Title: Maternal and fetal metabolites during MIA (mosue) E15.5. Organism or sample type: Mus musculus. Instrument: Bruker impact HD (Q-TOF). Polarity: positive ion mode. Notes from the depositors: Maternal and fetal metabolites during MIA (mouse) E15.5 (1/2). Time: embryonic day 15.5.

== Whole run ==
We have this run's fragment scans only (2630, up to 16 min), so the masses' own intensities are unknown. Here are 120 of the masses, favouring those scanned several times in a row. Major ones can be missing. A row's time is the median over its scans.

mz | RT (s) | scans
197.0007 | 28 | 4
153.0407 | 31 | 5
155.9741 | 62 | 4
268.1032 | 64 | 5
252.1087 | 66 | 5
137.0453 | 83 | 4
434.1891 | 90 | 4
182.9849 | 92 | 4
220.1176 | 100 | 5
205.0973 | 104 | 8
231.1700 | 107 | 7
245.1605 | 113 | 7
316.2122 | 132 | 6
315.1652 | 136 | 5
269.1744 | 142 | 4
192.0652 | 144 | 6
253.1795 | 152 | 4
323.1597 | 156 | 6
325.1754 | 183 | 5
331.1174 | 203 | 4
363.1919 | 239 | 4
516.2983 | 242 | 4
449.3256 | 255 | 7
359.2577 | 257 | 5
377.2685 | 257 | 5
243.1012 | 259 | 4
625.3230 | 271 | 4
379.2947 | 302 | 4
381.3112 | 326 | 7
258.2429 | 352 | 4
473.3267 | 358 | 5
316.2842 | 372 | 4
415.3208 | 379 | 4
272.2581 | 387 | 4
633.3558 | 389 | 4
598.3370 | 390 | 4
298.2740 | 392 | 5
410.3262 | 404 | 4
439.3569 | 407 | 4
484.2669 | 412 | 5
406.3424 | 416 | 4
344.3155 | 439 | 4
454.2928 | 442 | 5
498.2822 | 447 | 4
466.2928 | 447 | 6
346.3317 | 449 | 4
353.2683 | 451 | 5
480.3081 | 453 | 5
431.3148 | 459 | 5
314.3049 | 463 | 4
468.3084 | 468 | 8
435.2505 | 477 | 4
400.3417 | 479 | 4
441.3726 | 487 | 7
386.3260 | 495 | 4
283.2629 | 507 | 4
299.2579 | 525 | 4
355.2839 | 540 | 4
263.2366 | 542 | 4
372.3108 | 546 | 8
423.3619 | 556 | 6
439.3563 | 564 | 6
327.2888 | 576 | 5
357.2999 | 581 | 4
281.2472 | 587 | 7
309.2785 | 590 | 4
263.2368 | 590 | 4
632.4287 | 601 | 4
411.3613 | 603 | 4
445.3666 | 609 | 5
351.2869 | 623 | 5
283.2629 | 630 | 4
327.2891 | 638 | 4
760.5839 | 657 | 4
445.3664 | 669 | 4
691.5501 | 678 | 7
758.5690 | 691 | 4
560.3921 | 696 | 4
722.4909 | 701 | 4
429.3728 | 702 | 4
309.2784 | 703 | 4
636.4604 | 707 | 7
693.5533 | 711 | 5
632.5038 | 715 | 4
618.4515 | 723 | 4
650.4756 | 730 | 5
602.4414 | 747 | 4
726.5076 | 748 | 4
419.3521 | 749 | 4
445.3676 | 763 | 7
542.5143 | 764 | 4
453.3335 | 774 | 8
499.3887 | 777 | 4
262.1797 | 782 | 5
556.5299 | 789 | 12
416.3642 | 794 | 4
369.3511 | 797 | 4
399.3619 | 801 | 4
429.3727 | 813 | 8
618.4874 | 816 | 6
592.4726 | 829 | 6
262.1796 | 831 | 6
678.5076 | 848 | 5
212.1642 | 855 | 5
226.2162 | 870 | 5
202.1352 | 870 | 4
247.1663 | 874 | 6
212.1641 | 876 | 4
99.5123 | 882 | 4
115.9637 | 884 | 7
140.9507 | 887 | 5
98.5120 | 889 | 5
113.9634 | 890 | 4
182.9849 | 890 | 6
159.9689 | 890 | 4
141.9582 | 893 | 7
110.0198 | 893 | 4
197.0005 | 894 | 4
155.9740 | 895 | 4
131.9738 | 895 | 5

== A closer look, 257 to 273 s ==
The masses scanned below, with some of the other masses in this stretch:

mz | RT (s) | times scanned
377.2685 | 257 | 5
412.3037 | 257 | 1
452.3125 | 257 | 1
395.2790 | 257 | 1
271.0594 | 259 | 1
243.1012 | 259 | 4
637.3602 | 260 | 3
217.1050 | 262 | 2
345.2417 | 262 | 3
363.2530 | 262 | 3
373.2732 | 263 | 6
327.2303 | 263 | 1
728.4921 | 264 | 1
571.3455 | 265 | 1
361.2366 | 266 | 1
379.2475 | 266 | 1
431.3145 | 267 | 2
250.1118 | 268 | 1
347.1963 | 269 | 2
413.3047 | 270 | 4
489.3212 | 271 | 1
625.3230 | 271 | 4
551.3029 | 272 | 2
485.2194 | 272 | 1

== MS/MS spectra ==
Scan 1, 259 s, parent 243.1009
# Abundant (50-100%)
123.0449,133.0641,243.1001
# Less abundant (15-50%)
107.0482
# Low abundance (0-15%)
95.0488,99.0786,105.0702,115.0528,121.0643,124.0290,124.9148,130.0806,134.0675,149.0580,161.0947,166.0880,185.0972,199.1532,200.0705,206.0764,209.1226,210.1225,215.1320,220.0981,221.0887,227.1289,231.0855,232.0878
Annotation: Marker ions: 107.0482 hydroxybenzyl. Equol, C15H14O3, [M+H]+, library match (level 2). SMILES Oc1ccc(C2COc3cc(O)ccc3C2)cc1 Regioisomers cannot be ruled out by MS2. Compound class: Isoflavonoids.

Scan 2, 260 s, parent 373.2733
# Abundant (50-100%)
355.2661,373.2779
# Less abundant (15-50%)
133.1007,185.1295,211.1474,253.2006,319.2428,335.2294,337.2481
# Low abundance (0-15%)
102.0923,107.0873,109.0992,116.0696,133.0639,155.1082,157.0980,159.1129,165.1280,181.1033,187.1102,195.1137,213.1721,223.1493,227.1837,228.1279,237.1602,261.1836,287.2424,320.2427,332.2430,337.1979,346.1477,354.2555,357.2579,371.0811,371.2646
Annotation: By mass alone: 159.1129 C7H15N2O2+, 133.1007 C10H13+. Formula: undetermined. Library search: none.

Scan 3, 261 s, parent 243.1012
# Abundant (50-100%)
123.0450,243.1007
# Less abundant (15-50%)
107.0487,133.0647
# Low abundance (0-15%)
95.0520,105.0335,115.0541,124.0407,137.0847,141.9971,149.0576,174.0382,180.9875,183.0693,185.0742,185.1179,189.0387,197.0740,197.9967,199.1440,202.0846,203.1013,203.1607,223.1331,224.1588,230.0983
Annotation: By mass alone: 115.0541 C9H7+, 107.0487 C7H7O+. Formula: undetermined. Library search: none.

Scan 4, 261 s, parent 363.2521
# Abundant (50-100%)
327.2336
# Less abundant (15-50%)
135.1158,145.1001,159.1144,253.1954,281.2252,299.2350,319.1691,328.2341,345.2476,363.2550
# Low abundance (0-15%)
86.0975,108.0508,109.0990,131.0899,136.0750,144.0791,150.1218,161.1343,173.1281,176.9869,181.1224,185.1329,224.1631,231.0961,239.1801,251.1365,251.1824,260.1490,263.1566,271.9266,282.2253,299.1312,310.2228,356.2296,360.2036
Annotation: Neutral losses: CH2O2 + H2O to 299.2350. Peaks explained: 281.2252 C21H29+, 253.1954 C19H25+, 145.1001 C11H13+, 135.1158 C10H15+. C22H35O4+; most likely C22H34O4 as [M+H]+. No structure assigned.

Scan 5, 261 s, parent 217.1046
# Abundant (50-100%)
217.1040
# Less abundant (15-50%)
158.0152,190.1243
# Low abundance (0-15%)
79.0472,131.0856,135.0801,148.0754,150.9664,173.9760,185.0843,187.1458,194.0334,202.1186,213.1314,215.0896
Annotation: By mass alone: 131.0856 C10H11+. Formula: undetermined. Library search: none.

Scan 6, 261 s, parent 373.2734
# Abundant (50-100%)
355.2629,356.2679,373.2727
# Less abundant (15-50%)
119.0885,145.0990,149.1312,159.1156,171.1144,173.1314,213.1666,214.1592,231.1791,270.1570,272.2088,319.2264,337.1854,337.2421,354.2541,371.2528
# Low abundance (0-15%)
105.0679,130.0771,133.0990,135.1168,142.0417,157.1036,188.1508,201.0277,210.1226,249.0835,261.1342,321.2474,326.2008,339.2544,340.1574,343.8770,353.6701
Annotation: Neutral losses: H2O to 355.2629. Peaks explained: 355.2629 C24H35O2+, 319.2264 C20H31O3+, 173.1314 C13H17+, 159.1156 C12H15+, 135.1168 C10H15+. Composition C24H37O3+; not identified further. Much of the strong signal is not assigned to this ion.

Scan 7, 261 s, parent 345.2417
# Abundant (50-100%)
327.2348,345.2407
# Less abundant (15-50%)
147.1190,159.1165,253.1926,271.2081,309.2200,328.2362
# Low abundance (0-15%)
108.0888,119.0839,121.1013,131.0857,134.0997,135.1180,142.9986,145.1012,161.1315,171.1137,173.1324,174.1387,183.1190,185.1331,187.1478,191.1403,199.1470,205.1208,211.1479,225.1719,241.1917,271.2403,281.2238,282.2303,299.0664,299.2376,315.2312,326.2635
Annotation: Comes out with scan 4, and the two masses fit one molecule, C22H34O4, as [M+H]+ there and [M+H-H2O]+ here. The ion is then C22H33O3+.

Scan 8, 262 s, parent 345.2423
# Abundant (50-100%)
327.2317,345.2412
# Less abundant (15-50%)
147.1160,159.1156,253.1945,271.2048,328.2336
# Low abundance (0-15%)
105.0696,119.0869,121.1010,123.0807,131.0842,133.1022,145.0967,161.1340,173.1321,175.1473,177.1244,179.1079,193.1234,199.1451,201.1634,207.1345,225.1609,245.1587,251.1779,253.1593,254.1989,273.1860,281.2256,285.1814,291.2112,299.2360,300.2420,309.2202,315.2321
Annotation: Elutes with scan 4, and the two masses fit one molecule, C22H34O4, as [M+H]+ there and [M+H-H2O]+ here. So this ion is probably C22H33O3+.

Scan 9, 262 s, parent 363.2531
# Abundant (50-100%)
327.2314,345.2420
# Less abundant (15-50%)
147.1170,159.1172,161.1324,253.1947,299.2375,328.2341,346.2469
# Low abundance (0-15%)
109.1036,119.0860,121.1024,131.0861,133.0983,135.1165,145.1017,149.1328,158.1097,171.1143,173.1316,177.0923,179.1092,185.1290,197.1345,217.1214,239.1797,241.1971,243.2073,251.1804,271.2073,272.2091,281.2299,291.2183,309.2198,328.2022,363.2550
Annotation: Assigned ions: 345.2420 C22H33O3+, 327.2314 C22H31O2+, 299.2375 C21H31O+, 253.1947 C19H25+. Composition C22H35O4+; not identified further. Confidence 1.00. Class: Steroids and steroid derivatives.

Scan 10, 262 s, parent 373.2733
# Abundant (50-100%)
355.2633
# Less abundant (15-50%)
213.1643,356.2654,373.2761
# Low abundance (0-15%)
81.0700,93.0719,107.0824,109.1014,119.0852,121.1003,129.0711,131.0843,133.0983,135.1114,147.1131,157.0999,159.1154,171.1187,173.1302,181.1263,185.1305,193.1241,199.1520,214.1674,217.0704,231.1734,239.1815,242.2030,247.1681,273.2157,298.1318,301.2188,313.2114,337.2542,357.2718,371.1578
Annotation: Composition C24H37O3+; not identified further. Confidence 1.00. Class: Steroids and steroid derivatives.

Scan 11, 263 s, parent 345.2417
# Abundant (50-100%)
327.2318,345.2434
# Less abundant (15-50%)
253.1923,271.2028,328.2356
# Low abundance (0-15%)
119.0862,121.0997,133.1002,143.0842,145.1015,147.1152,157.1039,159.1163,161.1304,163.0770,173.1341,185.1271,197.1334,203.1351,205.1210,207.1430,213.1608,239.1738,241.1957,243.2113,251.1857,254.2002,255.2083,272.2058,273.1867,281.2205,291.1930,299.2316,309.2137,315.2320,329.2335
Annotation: Comes out with scan 4, and the two masses fit one molecule, C22H34O4, as [M+H]+ there and [M+H-H2O]+ here. That would make the ion C22H33O3+.

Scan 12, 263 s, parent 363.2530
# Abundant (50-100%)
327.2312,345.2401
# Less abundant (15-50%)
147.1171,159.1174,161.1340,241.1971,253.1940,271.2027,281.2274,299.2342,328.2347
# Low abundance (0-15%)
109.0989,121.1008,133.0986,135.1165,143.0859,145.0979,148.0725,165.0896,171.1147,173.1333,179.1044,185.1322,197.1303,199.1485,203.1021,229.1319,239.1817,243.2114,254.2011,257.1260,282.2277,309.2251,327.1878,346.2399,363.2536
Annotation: Neutral losses: 2 H2O to 327.2312. Composition C22H35O4+; not identified further. This scan alone may not settle the call.

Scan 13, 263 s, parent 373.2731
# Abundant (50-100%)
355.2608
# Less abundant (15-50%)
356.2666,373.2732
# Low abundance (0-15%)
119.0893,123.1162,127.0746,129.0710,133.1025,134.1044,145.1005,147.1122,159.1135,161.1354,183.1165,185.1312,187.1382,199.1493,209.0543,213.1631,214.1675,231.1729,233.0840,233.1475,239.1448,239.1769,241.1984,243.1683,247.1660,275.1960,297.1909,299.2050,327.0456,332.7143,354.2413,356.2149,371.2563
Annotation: Fragments: 213.1631 C16H21+, 185.1312 C14H17+, 183.1165 C14H15+, 145.1005 C11H13+. Composition C24H37O3+; not identified further.

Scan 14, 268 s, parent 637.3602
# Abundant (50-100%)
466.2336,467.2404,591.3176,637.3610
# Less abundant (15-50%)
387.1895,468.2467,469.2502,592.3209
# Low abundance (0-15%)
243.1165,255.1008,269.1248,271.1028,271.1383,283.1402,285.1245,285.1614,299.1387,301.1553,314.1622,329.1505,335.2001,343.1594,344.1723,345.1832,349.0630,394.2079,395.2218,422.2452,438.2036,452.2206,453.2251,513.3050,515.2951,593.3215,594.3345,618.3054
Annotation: Neutral losses: C2H6O to 591.3176. Assigned ions: 591.3176 C33H43N4O6+, 466.2336 C26H32N3O5+. Best ion formula, uncertain: C35H49N4O7+. Confidence 0.69.

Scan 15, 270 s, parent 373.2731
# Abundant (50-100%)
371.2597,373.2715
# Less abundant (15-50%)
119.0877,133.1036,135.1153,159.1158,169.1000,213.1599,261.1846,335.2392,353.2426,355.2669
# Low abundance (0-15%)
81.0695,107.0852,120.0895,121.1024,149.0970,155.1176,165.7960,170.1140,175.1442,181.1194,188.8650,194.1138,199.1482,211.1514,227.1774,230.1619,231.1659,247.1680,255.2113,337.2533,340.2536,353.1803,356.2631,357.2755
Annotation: Assigned ions: 261.1846 C17H25O2+, 169.1000 C13H13+, 159.1158 C12H15+. Composition C24H37O3+; not identified further.

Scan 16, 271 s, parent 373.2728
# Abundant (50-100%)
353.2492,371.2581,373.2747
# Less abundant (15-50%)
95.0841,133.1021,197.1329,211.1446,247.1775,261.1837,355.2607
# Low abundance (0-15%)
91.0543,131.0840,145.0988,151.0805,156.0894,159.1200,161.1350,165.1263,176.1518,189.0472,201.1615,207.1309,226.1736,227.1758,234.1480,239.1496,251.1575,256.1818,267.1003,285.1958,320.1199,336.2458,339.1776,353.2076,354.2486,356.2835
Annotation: Fragments: 261.1837 C17H25O2+, 197.1329 C15H17+, 165.1263 C11H17O+, 91.0543 C7H7+. Best ion formula, uncertain: C24H37O3+.

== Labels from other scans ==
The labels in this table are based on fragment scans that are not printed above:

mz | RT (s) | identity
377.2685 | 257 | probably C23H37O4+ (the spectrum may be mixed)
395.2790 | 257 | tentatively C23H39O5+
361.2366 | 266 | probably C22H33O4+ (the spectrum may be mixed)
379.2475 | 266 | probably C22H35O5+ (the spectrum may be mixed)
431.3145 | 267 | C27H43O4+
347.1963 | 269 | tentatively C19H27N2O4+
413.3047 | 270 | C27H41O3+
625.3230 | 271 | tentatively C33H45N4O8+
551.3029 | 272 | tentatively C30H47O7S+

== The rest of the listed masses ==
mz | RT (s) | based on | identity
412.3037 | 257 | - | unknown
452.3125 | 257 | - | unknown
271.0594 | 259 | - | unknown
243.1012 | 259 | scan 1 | putatively Equol, C15H14O3 [M+H]+
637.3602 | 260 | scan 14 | tentatively C35H49N4O7+
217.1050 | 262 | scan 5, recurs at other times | unknown (perhaps background, or a peak's tail)
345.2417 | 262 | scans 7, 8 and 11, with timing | probably [M+H-H2O]+ of the molecule that gives 363.2530 (C22H34O4)
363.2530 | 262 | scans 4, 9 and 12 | probably C22H34O4 [M+H]+
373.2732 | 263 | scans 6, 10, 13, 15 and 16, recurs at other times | probably C24H37O3+ (the spectrum may be mixed) (perhaps background, or a peak's tail)
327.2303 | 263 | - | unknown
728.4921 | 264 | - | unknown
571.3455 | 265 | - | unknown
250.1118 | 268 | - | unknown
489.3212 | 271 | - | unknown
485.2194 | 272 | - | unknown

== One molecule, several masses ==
- At 262 s, 2 masses probably come from one molecule, C22H34O4: 363.2530 [M+H]+ and 345.2417 [M+H-H2O]+.